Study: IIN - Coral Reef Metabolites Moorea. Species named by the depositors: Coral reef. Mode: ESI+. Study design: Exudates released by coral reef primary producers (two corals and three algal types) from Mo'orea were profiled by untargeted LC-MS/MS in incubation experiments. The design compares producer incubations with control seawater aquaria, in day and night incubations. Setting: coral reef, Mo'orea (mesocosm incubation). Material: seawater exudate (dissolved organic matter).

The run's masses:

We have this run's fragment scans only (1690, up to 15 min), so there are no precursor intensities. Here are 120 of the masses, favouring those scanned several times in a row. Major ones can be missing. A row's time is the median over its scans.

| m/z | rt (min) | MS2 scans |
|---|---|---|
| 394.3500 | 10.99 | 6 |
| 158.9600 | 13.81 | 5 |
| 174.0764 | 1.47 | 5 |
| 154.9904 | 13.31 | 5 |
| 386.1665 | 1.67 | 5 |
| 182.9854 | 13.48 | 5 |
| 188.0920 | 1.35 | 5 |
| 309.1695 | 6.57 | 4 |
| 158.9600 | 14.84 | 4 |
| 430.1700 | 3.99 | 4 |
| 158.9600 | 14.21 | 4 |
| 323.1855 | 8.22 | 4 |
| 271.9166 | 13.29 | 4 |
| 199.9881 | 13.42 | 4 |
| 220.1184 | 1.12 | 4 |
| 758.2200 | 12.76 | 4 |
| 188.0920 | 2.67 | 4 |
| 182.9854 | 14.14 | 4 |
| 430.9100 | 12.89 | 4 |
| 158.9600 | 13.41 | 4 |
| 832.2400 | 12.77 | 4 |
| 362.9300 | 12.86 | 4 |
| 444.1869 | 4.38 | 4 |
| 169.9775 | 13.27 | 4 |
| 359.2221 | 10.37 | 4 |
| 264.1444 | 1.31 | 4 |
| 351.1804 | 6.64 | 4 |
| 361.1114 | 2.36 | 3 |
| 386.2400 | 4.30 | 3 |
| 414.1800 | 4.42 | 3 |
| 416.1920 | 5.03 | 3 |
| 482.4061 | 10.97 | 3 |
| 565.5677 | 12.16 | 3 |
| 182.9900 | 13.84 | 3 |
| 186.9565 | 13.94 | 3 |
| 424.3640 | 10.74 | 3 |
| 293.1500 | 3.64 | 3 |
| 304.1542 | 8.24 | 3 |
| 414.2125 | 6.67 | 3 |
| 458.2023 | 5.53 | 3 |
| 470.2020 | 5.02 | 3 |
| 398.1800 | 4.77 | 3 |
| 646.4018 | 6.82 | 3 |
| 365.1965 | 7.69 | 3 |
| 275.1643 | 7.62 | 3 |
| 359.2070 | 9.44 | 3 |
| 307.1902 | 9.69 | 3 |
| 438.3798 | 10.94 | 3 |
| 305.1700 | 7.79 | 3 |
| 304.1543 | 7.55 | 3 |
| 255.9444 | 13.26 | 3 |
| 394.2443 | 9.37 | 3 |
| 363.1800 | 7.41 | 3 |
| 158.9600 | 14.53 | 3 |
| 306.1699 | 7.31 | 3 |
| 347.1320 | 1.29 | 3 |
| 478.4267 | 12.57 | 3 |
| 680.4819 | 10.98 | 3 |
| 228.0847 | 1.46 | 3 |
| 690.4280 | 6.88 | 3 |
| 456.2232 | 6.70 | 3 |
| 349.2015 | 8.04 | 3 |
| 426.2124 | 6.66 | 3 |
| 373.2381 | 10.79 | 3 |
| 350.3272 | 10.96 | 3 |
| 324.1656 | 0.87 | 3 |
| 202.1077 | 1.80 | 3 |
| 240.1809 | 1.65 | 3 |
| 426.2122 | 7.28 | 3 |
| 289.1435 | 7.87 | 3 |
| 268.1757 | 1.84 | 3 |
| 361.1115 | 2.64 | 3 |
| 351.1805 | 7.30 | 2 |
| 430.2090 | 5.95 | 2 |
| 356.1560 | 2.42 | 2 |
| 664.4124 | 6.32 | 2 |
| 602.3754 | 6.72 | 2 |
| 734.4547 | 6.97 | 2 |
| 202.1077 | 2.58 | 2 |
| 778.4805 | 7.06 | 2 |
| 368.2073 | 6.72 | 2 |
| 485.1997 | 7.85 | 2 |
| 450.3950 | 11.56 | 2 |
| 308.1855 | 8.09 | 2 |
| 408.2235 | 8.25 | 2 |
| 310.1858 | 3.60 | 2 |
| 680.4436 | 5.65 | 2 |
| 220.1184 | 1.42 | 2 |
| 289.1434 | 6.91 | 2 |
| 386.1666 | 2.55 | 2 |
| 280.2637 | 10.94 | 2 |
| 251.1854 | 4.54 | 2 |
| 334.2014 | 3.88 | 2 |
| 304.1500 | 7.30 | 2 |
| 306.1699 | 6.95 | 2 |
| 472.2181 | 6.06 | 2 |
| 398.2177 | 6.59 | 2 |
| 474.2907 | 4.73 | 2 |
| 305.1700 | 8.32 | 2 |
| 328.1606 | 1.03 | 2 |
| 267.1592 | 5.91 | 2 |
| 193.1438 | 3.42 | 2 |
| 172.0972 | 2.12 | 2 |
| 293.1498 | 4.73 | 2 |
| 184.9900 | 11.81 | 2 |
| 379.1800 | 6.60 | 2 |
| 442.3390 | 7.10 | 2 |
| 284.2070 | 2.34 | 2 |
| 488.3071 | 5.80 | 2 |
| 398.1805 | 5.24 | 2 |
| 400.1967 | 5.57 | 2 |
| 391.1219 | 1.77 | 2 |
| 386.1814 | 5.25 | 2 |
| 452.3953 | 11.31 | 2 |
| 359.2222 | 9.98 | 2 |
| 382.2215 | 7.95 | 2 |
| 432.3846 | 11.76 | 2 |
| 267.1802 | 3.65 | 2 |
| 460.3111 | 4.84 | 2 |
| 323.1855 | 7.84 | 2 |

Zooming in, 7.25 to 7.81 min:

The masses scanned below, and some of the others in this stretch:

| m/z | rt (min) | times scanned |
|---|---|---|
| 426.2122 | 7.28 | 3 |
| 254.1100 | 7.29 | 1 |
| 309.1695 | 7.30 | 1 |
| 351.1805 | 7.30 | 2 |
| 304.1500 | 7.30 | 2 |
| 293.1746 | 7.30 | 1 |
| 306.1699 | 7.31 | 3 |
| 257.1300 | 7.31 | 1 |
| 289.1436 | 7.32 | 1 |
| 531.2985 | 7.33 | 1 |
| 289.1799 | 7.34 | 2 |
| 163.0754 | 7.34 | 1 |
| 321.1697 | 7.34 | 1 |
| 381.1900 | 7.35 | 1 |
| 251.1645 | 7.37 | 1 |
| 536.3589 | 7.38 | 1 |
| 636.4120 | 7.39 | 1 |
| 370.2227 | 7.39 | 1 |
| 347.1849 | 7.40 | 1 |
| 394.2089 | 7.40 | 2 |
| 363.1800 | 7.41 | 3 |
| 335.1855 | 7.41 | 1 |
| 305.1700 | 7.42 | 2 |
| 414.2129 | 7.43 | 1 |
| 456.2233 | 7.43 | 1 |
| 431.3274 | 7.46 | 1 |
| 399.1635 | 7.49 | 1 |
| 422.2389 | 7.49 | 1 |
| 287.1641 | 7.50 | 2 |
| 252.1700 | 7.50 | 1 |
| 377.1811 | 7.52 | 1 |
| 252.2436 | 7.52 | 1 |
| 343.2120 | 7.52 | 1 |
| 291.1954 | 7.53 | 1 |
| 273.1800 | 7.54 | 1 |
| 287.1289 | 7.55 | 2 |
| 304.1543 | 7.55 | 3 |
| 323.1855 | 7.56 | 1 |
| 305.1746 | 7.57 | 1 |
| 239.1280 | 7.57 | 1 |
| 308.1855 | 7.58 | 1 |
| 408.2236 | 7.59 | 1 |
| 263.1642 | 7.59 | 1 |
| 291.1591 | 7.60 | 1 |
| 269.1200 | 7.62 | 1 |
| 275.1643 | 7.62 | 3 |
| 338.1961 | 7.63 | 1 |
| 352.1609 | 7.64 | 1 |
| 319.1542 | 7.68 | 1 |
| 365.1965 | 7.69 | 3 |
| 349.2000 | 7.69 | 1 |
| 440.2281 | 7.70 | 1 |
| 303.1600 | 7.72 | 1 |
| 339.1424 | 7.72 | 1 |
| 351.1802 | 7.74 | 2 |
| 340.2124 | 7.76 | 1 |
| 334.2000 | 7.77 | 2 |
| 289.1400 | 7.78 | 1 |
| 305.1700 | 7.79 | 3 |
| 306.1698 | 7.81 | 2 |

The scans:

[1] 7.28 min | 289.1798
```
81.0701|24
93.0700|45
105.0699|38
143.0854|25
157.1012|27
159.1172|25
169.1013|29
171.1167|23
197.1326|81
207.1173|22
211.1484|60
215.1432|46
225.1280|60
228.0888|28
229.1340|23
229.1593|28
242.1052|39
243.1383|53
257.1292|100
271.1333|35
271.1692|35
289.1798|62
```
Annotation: Ion formula probably C18H25O3+. (p = 0.72).
Peaks: m/z 81.0701 C6H9+; m/z 93.0700 C7H9+; m/z 105.0699 C8H9+; m/z 143.0854 C11H11+; m/z 157.1012 C12H13+; m/z 159.1172 C12H15+; m/z 169.1013 C13H13+; m/z 171.1167 C13H15+; m/z 197.1326 C15H17+ (loss of C3H8O3); m/z 207.1173 C16H15+; m/z 211.1484 C16H19+ (loss of C2H6O3); m/z 215.1432 C15H19O+ (loss of C3H6O2); m/z 225.1280 C16H17O+; m/z 229.1593 C16H21O+ (loss of C2H4O2); m/z 243.1383 C16H19O2+ (loss of C2H6O); m/z 271.1692 C18H23O2+ (loss of H2O); m/z 289.1798 C18H25O3+ (precursor)

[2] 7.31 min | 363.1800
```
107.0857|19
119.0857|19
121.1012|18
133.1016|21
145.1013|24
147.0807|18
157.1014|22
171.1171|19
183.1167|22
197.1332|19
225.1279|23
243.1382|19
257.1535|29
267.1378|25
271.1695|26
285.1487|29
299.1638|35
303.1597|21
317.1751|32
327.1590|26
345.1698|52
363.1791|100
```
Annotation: The ion is C20H27O6+. (p = 1.00).
Peaks: m/z 107.0857 C8H11+; m/z 119.0857 C9H11+; m/z 121.1012 C9H13+; m/z 133.1016 C10H13+; m/z 145.1013 C11H13+; m/z 147.0807 C10H11O+; m/z 157.1014 C12H13+; m/z 171.1171 C13H15+; m/z 183.1167 C14H15+; m/z 197.1332 C15H17+; m/z 225.1279 C16H17O+; m/z 243.1382 C16H19O2+; m/z 257.1535 C17H21O2+; m/z 267.1378 C18H19O2+; m/z 271.1695 C18H23O2+ (loss of C2H4O4); m/z 285.1487 C18H21O3+ (loss of C2H6O3); m/z 299.1638 C19H23O3+ (loss of CH2O2 + H2O); m/z 303.1597 C18H23O4+ (loss of C2H4O2); m/z 317.1751 C19H25O4+ (loss of CH2O2); m/z 327.1590 C20H23O4+ (loss of 2 H2O); m/z 345.1698 C20H25O5+ (loss of H2O); m/z 363.1791 C20H27O6+ (precursor)

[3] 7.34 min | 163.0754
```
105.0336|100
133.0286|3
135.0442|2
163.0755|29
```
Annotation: The ion is C10H11O2+. (p = 1.00).
Peaks: m/z 105.0336 C7H5O+ (loss of C3H6O); m/z 163.0755 C10H11O2+ (precursor)

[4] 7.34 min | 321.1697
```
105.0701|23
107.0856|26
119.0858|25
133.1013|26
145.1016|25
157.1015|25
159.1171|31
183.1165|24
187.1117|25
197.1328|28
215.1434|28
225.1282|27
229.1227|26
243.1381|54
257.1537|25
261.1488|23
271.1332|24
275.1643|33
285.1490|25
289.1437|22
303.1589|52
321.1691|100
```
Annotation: Ion C18H25O5+, likely [M+H]+ of C18H24O5; structure open. (p = 0.87).
Peaks: m/z 105.0701 C8H9+; m/z 107.0856 C8H11+; m/z 119.0858 C9H11+; m/z 133.1013 C10H13+; m/z 145.1016 C11H13+; m/z 157.1015 C12H13+; m/z 159.1171 C12H15+; m/z 183.1165 C14H15+; m/z 187.1117 C13H15O+; m/z 197.1328 C15H17+; m/z 215.1434 C15H19O+; m/z 225.1282 C16H17O+; m/z 229.1227 C15H17O2+ (loss of C3H8O3); m/z 243.1381 C16H19O2+ (loss of C2H6O3); m/z 257.1537 C17H21O2+ (loss of CH2O2 + H2O); m/z 261.1488 C16H21O3+ (loss of C2H4O2); m/z 271.1332 C17H19O3+; m/z 275.1643 C17H23O3+ (loss of CH2O2); m/z 285.1490 C18H21O3+ (loss of 2 H2O); m/z 289.1437 C17H21O4+ (loss of CH4O); m/z 303.1589 C18H23O4+ (loss of H2O); m/z 321.1691 C18H25O5+ (precursor)

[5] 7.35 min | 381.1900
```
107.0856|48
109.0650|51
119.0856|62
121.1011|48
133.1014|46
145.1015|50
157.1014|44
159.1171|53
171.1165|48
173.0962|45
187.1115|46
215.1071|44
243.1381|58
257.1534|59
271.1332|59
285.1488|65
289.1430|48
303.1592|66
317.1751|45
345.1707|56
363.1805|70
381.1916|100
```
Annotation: Ion C20H29O7+, likely [M+H]+ of C20H28O7; structure open. (p = 0.95).
Peaks: m/z 107.0856 C8H11+; m/z 109.0650 C7H9O+; m/z 119.0856 C9H11+; m/z 121.1011 C9H13+; m/z 133.1014 C10H13+; m/z 145.1015 C11H13+; m/z 157.1014 C12H13+; m/z 159.1171 C12H15+; m/z 171.1165 C13H15+; m/z 173.0962 C12H13O+; m/z 187.1115 C13H15O+; m/z 215.1071 C14H15O2+; m/z 243.1381 C16H19O2+; m/z 257.1534 C17H21O2+; m/z 271.1332 C17H19O3+; m/z 285.1488 C18H21O3+; m/z 289.1430 C17H21O4+ (loss of C3H8O3); m/z 303.1592 C18H23O4+ (loss of C2H6O3); m/z 317.1751 C19H25O4+ (loss of CH2O2 + H2O); m/z 345.1707 C20H25O5+ (loss of 2 H2O); m/z 363.1805 C20H27O6+ (loss of H2O); m/z 381.1916 C20H29O7+ (precursor)

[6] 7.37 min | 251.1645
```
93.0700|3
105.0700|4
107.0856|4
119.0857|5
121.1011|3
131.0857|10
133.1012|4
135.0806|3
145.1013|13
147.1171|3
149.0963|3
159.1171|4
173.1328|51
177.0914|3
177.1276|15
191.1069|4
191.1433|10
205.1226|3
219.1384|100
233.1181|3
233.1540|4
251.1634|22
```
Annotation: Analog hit: Methyl jasmonate | CCC=CCC1C(=O)CCC1CC(=O)OC | [M+H]+ | delta +26.0157 | +C2H2. That gives C15H22O3 ([M+H]+). Suggests C2H2 more (two carbons and a double bond). The scaffold is a hypothesis.
Peaks: m/z 93.0700 C7H9+; m/z 105.0700 C8H9+; m/z 107.0856 C8H11+; m/z 119.0857 C9H11+; m/z 121.1011 C9H13+; m/z 131.0857 C10H11+; m/z 133.1012 C10H13+; m/z 135.0806 C9H11O+; m/z 145.1013 C11H13+; m/z 147.1171 C11H15+; m/z 149.0963 C10H13O+; m/z 159.1171 C12H15+ (loss of C3H8O3); m/z 173.1328 C13H17+ (loss of C2H6O3); m/z 177.0914 C11H13O2+ (loss of C4H10O); m/z 177.1276 C12H17O+ (loss of C3H6O2); m/z 191.1069 C12H15O2+ (loss of C3H8O); m/z 191.1433 C13H19O+ (loss of C2H4O2); m/z 219.1384 C14H19O2+ (loss of CH4O); m/z 233.1540 C15H21O2+ (loss of H2O); m/z 251.1634 C15H23O3+ (precursor)

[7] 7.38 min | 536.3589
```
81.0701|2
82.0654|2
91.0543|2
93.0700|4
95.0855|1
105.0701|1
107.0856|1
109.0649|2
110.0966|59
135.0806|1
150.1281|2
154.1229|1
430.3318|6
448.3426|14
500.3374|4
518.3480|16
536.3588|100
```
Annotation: The ion is C30H50NO7+. (p = 0.99).
Peaks: m/z 81.0701 C6H9+; m/z 93.0700 C7H9+; m/z 110.0966 C7H12N+; m/z 430.3318 C27H44NO3+; m/z 448.3426 C27H46NO4+ (loss of C3H4O3); m/z 500.3374 C30H46NO5+ (loss of 2 H2O); m/z 518.3480 C30H48NO6+ (loss of H2O); m/z 536.3588 C30H50NO7+ (precursor)

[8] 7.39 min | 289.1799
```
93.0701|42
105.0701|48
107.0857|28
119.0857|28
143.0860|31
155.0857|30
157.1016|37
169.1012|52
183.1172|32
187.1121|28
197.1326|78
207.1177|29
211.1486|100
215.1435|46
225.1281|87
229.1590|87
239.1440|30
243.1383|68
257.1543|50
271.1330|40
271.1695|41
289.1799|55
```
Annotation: The ion is C18H25O3+. (p = 1.00).
Peaks: m/z 93.0701 C7H9+; m/z 105.0701 C8H9+; m/z 107.0857 C8H11+; m/z 119.0857 C9H11+; m/z 143.0860 C11H11+; m/z 155.0857 C12H11+; m/z 157.1016 C12H13+; m/z 169.1012 C13H13+; m/z 183.1172 C14H15+; m/z 187.1121 C13H15O+; m/z 197.1326 C15H17+ (loss of C3H8O3); m/z 207.1177 C16H15+; m/z 211.1486 C16H19+ (loss of C2H6O3); m/z 215.1435 C15H19O+ (loss of C3H6O2); m/z 225.1281 C16H17O+; m/z 229.1590 C16H21O+ (loss of C2H4O2); m/z 239.1440 C17H19O+; m/z 243.1383 C16H19O2+ (loss of C2H6O); m/z 257.1543 C17H21O2+ (loss of CH4O); m/z 271.1695 C18H23O2+ (loss of H2O); m/z 289.1799 C18H25O3+ (precursor)

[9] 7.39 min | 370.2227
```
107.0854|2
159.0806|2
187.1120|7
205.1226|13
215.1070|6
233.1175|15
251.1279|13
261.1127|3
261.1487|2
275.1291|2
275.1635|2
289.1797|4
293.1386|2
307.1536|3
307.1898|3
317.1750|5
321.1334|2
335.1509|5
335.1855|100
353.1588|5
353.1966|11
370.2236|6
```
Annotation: Ion C19H32NO6+, likely [M+NH4]+ of C19H28O6; structure open. (p = 0.98).
Peaks: m/z 187.1120 C13H15O+; m/z 205.1226 C13H17O2+; m/z 251.1279 C14H19O4+; m/z 289.1797 C18H25O3+; m/z 317.1750 C19H25O4+ (loss of 2 H2O + NH3); m/z 335.1855 C19H27O5+ (loss of H2O + NH3); m/z 353.1966 C19H29O6+ (loss of NH3); m/z 370.2236 C19H32NO6+ (precursor)

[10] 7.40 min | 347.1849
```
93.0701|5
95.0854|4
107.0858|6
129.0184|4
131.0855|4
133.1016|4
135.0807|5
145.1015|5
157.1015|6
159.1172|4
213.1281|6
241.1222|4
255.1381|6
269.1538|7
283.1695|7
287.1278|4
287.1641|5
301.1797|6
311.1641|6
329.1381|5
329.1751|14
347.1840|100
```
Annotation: The ion is C20H27O5+. (p = 0.98).
Peaks: m/z 93.0701 C7H9+; m/z 95.0854 C7H11+; m/z 107.0858 C8H11+; m/z 129.0184 C5H5O4+; m/z 131.0855 C10H11+; m/z 133.1016 C10H13+; m/z 135.0807 C9H11O+; m/z 145.1015 C11H13+; m/z 157.1015 C12H13+; m/z 159.1172 C12H15+; m/z 213.1281 C15H17O+; m/z 241.1222 C16H17O2+; m/z 255.1381 C17H19O2+ (loss of C3H8O3); m/z 269.1538 C18H21O2+ (loss of C2H6O3); m/z 283.1695 C19H23O2+ (loss of CH2O2 + H2O); m/z 287.1278 C17H19O4+ (loss of C3H8O); m/z 287.1641 C18H23O3+ (loss of C2H4O2); m/z 301.1797 C19H25O3+ (loss of CH2O2); m/z 311.1641 C20H23O3+ (loss of 2 H2O); m/z 329.1751 C20H25O4+ (loss of H2O); m/z 347.1840 C20H27O5+ (precursor)

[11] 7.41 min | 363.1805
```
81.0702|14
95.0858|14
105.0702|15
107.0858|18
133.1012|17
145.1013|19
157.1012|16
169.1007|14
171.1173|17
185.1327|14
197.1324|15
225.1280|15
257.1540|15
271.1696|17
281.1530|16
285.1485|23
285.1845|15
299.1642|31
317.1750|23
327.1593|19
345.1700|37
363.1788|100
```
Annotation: Comes out with scan 5, and together they fit one molecule, C20H28O7, as [M+H]+ there and [M+H-H2O]+ here. So this ion is probably C20H27O6+.
Peaks: m/z 81.0702 C6H9+; m/z 95.0858 C7H11+; m/z 105.0702 C8H9+; m/z 107.0858 C8H11+; m/z 133.1012 C10H13+; m/z 145.1013 C11H13+; m/z 157.1012 C12H13+; m/z 169.1007 C13H13+; m/z 171.1173 C13H15+; m/z 185.1327 C14H17+; m/z 197.1324 C15H17+; m/z 225.1280 C16H17O+; m/z 257.1540 C17H21O2+; m/z 271.1696 C18H23O2+ (loss of C2H4O4); m/z 281.1530 C19H21O2+; m/z 285.1485 C18H21O3+ (loss of C2H6O3); m/z 285.1845 C19H25O2+ (loss of CH2O4); m/z 299.1642 C19H23O3+ (loss of CH2O2 + H2O); m/z 317.1750 C19H25O4+ (loss of CH2O2); m/z 327.1593 C20H23O4+ (loss of 2 H2O); m/z 345.1700 C20H25O5+ (loss of H2O); m/z 363.1788 C20H27O6+ (precursor)

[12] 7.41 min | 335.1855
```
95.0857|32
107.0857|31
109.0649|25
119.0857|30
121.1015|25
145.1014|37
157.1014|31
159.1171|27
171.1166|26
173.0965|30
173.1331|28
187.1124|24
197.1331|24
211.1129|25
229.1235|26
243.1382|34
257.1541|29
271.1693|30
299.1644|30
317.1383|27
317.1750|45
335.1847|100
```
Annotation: The ion is C19H27O5+. (p = 1.00).
Peaks: m/z 95.0857 C7H11+; m/z 107.0857 C8H11+; m/z 109.0649 C7H9O+; m/z 119.0857 C9H11+; m/z 121.1015 C9H13+; m/z 145.1014 C11H13+; m/z 157.1014 C12H13+; m/z 159.1171 C12H15+; m/z 171.1166 C13H15+; m/z 173.0965 C12H13O+; m/z 173.1331 C13H17+; m/z 187.1124 C13H15O+; m/z 197.1331 C15H17+; m/z 229.1235 C15H17O2+; m/z 243.1382 C16H19O2+ (loss of C3H8O3); m/z 257.1541 C17H21O2+ (loss of C2H6O3); m/z 271.1693 C18H23O2+ (loss of CH2O2 + H2O); m/z 299.1644 C19H23O3+ (loss of 2 H2O); m/z 317.1750 C19H25O4+ (loss of H2O); m/z 335.1847 C19H27O5+ (precursor)

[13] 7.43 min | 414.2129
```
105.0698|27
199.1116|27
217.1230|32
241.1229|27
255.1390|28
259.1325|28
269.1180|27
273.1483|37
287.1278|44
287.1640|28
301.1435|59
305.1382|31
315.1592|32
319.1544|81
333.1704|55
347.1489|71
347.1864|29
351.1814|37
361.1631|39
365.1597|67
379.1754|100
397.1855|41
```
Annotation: Ion C20H32NO8+, likely [M+NH4]+ of C20H28O8; structure open. (p = 0.95).
Peaks: m/z 105.0698 C8H9+; m/z 199.1116 C14H15O+; m/z 217.1230 C14H17O2+; m/z 255.1390 C17H19O2+; m/z 269.1180 C17H17O3+; m/z 273.1483 C17H21O3+; m/z 287.1278 C17H19O4+; m/z 287.1640 C18H23O3+; m/z 301.1435 C18H21O4+; m/z 305.1382 C17H21O5+; m/z 315.1592 C19H23O4+; m/z 319.1544 C18H23O5+; m/z 333.1704 C19H25O5+; m/z 347.1489 C19H23O6+; m/z 351.1814 C19H27O6+ (loss of CH5NO2); m/z 365.1597 C19H25O7+; m/z 379.1754 C20H27O7+ (loss of H2O + NH3); m/z 397.1855 C20H29O8+ (loss of NH3)

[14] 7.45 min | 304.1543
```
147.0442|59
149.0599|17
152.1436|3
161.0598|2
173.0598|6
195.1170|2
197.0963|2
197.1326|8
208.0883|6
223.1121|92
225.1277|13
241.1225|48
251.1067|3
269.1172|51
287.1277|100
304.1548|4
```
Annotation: Ion C17H22NO4+, likely [M+NH4]+ of C17H18O4; structure open. (p = 0.96).
Peaks: m/z 147.0442 C9H7O2+; m/z 149.0599 C9H9O2+; m/z 173.0598 C11H9O2+; m/z 197.1326 C15H17+; m/z 223.1121 C16H15O+; m/z 225.1277 C16H17O+ (loss of CH5NO3); m/z 241.1225 C16H17O2+ (loss of CH5NO2); m/z 269.1172 C17H17O3+ (loss of H2O + NH3); m/z 287.1277 C17H19O4+ (loss of NH3); m/z 304.1548 C17H22NO4+ (precursor)

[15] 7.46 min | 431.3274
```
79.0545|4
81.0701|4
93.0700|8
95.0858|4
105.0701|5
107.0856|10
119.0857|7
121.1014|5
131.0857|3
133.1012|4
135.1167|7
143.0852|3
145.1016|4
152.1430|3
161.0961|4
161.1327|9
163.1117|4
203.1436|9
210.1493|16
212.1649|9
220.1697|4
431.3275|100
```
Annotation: Ion C26H43N2O3+, likely [M+H]+ of C26H42N2O3; structure open. (p = 0.89).
Peaks: m/z 79.0545 C6H7+; m/z 81.0701 C6H9+; m/z 93.0700 C7H9+; m/z 95.0858 C7H11+; m/z 105.0701 C8H9+; m/z 107.0856 C8H11+; m/z 119.0857 C9H11+; m/z 121.1014 C9H13+; m/z 131.0857 C10H11+; m/z 133.1012 C10H13+; m/z 135.1167 C10H15+; m/z 143.0852 C11H11+; m/z 145.1016 C11H13+; m/z 152.1430 C10H18N+; m/z 161.0961 C11H13O+; m/z 161.1327 C12H17+; m/z 163.1117 C11H15O+; m/z 203.1436 C14H19O+; m/z 210.1493 C12H20NO2+; m/z 212.1649 C12H22NO2+; m/z 220.1697 C14H22NO+; m/z 431.3275 C26H43N2O3+ (precursor)

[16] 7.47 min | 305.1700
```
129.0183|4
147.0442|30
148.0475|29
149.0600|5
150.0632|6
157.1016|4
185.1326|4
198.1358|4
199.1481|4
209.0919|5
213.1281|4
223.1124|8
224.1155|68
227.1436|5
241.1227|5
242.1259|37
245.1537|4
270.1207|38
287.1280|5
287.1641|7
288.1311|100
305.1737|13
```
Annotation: Likely calcium adduct ion: CaC13H31NO2S+. (p = 0.52)

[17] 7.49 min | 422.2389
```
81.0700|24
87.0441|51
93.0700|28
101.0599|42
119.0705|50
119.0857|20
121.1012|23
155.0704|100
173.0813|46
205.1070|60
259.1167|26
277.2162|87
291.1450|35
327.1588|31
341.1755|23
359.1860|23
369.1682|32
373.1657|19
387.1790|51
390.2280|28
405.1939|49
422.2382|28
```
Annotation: Low-mass fragments fit 173.0813 C8H13O4+, 155.0704 C8H11O3+, 121.1012 C9H13+, 119.0857 C9H11+, 119.0705 C5H11O3+, 101.0599 C5H9O2+, 93.0700 C7H9+, 87.0441 C4H7O2+, 81.0700 C6H9+. Formula candidates: C19H36NO9+, score 0.28.

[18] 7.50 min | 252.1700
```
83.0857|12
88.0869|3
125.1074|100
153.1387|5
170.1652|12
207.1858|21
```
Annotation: Low-mass fragments fit 170.1652 C9H20N3+, 153.1387 C9H17N2+, 125.1074 C7H13N2+, 83.0857 C6H11+. Formula candidates: C13H22N3O2+, score 0.13.

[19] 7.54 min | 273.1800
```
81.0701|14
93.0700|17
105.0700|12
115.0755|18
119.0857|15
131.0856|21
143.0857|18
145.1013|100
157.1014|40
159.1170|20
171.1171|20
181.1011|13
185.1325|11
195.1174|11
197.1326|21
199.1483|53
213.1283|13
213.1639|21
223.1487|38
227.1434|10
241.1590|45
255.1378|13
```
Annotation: Low-mass fragments fit 115.0755 C6H11O2+, 93.0700 C7H9+, 81.0701 C6H9+.

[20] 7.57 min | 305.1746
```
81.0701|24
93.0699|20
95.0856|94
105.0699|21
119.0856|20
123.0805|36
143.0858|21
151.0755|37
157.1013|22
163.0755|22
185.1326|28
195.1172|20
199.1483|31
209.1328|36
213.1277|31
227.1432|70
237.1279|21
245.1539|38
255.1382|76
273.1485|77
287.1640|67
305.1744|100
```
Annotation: The ion is C18H25O4+. (p = 1.00).
Peaks: m/z 81.0701 C6H9+; m/z 93.0699 C7H9+; m/z 95.0856 C7H11+; m/z 105.0699 C8H9+; m/z 119.0856 C9H11+; m/z 123.0805 C8H11O+; m/z 143.0858 C11H11+; m/z 151.0755 C9H11O2+; m/z 157.1013 C12H13+; m/z 163.0755 C10H11O2+; m/z 185.1326 C14H17+; m/z 195.1172 C15H15+; m/z 199.1483 C15H19+; m/z 209.1328 C16H17+; m/z 213.1277 C15H17O+ (loss of C3H8O3); m/z 227.1432 C16H19O+ (loss of C2H6O3); m/z 237.1279 C17H17O+; m/z 245.1539 C16H21O2+ (loss of C2H4O2); m/z 255.1382 C17H19O2+; m/z 273.1485 C17H21O3+ (loss of CH4O); m/z 287.1640 C18H23O3+ (loss of H2O); m/z 305.1744 C18H25O4+ (precursor)

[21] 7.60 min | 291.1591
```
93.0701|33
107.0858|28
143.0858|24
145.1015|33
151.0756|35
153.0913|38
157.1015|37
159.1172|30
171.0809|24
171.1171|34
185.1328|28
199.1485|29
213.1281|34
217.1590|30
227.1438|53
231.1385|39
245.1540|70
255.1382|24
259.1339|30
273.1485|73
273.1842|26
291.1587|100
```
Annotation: The ion is C17H23O4+. (p = 1.00).
Peaks: m/z 93.0701 C7H9+; m/z 107.0858 C8H11+; m/z 143.0858 C11H11+; m/z 145.1015 C11H13+; m/z 151.0756 C9H11O2+; m/z 153.0913 C9H13O2+; m/z 157.1015 C12H13+; m/z 159.1172 C12H15+; m/z 171.0809 C12H11O+; m/z 171.1171 C13H15+; m/z 185.1328 C14H17+; m/z 199.1485 C15H19+ (loss of C2H4O4); m/z 213.1281 C15H17O+ (loss of C2H6O3); m/z 217.1590 C15H21O+ (loss of C2H2O3); m/z 227.1438 C16H19O+ (loss of CH2O2 + H2O); m/z 231.1385 C15H19O2+ (loss of C2H4O2); m/z 245.1540 C16H21O2+ (loss of CH2O2); m/z 255.1382 C17H19O2+ (loss of 2 H2O); m/z 259.1339 C16H19O3+ (loss of CH4O); m/z 273.1485 C17H21O3+ (loss of H2O); m/z 291.1587 C17H23O4+ (precursor)

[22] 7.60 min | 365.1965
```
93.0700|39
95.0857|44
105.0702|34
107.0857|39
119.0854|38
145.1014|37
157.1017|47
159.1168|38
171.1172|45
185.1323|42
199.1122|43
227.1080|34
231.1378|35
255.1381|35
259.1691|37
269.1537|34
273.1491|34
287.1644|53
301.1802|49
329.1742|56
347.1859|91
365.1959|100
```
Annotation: Ion C20H29O6+, likely [M+H]+ of C20H28O6; structure open. (p = 0.93).
Peaks: m/z 93.0700 C7H9+; m/z 95.0857 C7H11+; m/z 105.0702 C8H9+; m/z 107.0857 C8H11+; m/z 119.0854 C9H11+; m/z 145.1014 C11H13+; m/z 157.1017 C12H13+; m/z 159.1168 C12H15+; m/z 171.1172 C13H15+; m/z 185.1323 C14H17+; m/z 199.1122 C14H15O+; m/z 231.1378 C15H19O2+; m/z 255.1381 C17H19O2+; m/z 259.1691 C17H23O2+; m/z 269.1537 C18H21O2+; m/z 273.1491 C17H21O3+ (loss of C3H8O3); m/z 287.1644 C18H23O3+ (loss of C2H6O3); m/z 301.1802 C19H25O3+ (loss of CH2O2 + H2O); m/z 329.1742 C20H25O4+ (loss of 2 H2O); m/z 347.1859 C20H27O5+ (loss of H2O); m/z 365.1959 C20H29O6+ (precursor)

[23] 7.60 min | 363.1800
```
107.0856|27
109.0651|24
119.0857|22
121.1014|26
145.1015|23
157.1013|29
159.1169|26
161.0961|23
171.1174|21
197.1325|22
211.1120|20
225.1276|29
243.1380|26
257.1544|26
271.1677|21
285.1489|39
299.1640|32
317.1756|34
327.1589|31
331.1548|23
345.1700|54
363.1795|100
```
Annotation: This mass peaks at the same time as that of scan 5, and together they fit one molecule, C20H28O7, as [M+H]+ there and [M+H-H2O]+ here. The ion is then C20H27O6+.
Peaks: m/z 107.0856 C8H11+; m/z 109.0651 C7H9O+; m/z 119.0857 C9H11+; m/z 121.1014 C9H13+; m/z 145.1015 C11H13+; m/z 157.1013 C12H13+; m/z 159.1169 C12H15+; m/z 161.0961 C11H13O+; m/z 171.1174 C13H15+; m/z 197.1325 C15H17+; m/z 211.1120 C15H15O+; m/z 225.1276 C16H17O+; m/z 243.1380 C16H19O2+; m/z 257.1544 C17H21O2+; m/z 285.1489 C18H21O3+ (loss of C2H6O3); m/z 299.1640 C19H23O3+ (loss of CH2O2 + H2O); m/z 317.1756 C19H25O4+ (loss of CH2O2); m/z 327.1589 C20H23O4+ (loss of 2 H2O); m/z 331.1548 C19H23O5+ (loss of CH4O); m/z 345.1700 C20H25O5+ (loss of H2O); m/z 363.1795 C20H27O6+ (precursor)

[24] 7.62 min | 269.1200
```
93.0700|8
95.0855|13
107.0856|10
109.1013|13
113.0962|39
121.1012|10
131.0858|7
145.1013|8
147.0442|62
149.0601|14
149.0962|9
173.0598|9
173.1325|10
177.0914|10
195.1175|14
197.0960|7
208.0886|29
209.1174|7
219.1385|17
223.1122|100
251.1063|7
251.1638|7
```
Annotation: Likely calcium adduct ion: CaC10H26O3Cl+. (p = 0.56)

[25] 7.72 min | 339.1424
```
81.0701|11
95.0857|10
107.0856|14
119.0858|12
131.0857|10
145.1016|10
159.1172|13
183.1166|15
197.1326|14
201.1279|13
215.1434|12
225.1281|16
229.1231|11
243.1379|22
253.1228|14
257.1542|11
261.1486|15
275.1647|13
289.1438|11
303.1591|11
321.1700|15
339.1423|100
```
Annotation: Ion C15H24NaO7+, likely [M+Na]+ of C15H24O7; structure open. This ion alone may not settle the call. (p = 0.84).
Peaks: m/z 81.0701 C6H9+; m/z 95.0857 C7H11+; m/z 107.0856 C8H11+; m/z 119.0858 C9H11+; m/z 131.0857 C10H11+; m/z 145.1016 C11H13+; m/z 159.1172 C12H15+; m/z 183.1166 C14H15+; m/z 201.1279 C14H17O+; m/z 339.1423 C15H24NaO7+ (precursor)

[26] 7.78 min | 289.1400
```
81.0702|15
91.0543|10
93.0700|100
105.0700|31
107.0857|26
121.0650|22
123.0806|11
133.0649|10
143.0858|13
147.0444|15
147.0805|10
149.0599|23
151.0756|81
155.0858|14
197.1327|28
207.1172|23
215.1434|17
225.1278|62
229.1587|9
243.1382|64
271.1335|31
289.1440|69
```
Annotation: Low-mass fragments fit 123.0806 C8H11O+, 121.0650 C8H9O+, 107.0857 C8H11+, 105.0700 C8H9+, 93.0700 C7H9+, 91.0543 C7H7+, 81.0702 C6H9+.

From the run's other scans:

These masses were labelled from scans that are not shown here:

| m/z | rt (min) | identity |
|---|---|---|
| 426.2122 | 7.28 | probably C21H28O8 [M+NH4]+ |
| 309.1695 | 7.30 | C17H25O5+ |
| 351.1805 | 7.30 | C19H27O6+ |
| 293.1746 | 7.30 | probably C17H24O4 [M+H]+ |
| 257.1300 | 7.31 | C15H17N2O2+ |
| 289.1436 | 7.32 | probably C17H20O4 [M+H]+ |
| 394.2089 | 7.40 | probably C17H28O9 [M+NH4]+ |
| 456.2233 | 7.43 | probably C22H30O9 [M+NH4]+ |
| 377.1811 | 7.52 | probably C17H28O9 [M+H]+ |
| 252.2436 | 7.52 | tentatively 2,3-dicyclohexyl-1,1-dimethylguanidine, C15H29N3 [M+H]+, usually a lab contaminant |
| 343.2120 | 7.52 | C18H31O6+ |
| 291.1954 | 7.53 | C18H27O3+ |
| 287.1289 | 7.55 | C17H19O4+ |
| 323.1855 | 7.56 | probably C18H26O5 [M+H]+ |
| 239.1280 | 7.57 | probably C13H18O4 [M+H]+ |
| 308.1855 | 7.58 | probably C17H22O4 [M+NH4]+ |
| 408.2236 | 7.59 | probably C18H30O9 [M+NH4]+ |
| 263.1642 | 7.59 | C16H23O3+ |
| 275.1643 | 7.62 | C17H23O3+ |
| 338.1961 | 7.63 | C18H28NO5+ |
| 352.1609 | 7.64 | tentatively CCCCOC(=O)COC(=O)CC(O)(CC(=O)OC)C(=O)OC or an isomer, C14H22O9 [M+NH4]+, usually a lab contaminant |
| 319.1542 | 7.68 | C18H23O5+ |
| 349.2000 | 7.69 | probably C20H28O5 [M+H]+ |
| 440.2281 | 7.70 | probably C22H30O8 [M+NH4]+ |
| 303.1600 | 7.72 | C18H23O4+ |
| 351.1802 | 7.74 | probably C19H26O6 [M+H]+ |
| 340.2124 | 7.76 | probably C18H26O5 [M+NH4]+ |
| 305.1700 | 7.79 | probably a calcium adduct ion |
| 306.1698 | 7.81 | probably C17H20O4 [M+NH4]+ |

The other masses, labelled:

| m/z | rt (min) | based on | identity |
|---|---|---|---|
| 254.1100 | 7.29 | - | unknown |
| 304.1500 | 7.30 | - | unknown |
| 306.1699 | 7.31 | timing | probably [M+NH4]+ of the molecule that gives 289.1436 (C17H20O4) |
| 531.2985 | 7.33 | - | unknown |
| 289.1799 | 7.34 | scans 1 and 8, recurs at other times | tentatively C18H25O3+ (perhaps background, or a peak's tail) |
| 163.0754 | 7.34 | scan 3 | C10H11O2+ |
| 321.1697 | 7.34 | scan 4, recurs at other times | probably C18H24O5 [M+H]+ (perhaps background, or a peak's tail) |
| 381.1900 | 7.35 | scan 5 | probably C20H28O7 [M+H]+ |
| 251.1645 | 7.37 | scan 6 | probably C15H22O3 [M+H]+ |
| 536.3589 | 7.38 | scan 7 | C30H50NO7+ |
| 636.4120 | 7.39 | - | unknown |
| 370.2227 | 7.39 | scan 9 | probably C19H28O6 [M+NH4]+ |
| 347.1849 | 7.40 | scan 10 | C20H27O5+ |
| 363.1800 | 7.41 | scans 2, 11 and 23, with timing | probably [M+H-H2O]+ of the molecule that gives 381.1900 (C20H28O7) |
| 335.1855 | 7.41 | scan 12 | C19H27O5+ |
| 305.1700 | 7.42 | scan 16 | probably a calcium adduct ion |
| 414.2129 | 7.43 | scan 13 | probably C20H28O8 [M+NH4]+ |
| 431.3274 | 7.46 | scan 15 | probably C26H42N2O3 [M+H]+ |
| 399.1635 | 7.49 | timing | probably [M+Na]+ of the molecule that gives 377.1811 (C17H28O9) |
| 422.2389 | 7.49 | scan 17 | unknown |
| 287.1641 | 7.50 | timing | probably [M+H-2H2O]+ of the molecule that gives 323.1855 (C18H26O5) |
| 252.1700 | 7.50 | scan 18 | unknown |
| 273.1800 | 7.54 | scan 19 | unknown |
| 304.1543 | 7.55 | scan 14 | probably C17H18O4 [M+NH4]+ |
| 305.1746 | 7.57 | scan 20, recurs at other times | C18H25O4+ (perhaps background, or a peak's tail) |
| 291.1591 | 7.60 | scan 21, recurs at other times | C17H23O4+ (perhaps background, or a peak's tail) |
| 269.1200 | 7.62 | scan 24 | probably a calcium adduct ion |
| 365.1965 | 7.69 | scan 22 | probably C20H28O6 [M+H]+ |
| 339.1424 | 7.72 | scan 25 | probably C15H24O7 [M+Na]+ |
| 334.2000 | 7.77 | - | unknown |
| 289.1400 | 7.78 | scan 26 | unknown |

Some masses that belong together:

- At 7.32 min, 2 masses probably come from one molecule, C17H20O4: 289.1436 [M+H]+ and 306.1699 [M+NH4]+.
- At 7.35 min, 2 masses probably come from one molecule, C20H28O7: 381.1900 [M+H]+ and 363.1800 [M+H-H2O]+.
- At 7.52 min, 2 masses probably come from one molecule, C17H28O9: 377.1811 [M+H]+ and 399.1635 [M+Na]+.
- At 7.56 min, 2 masses probably come from one molecule, C18H26O5: 323.1855 [M+H]+ and 287.1641 [M+H-2H2O]+.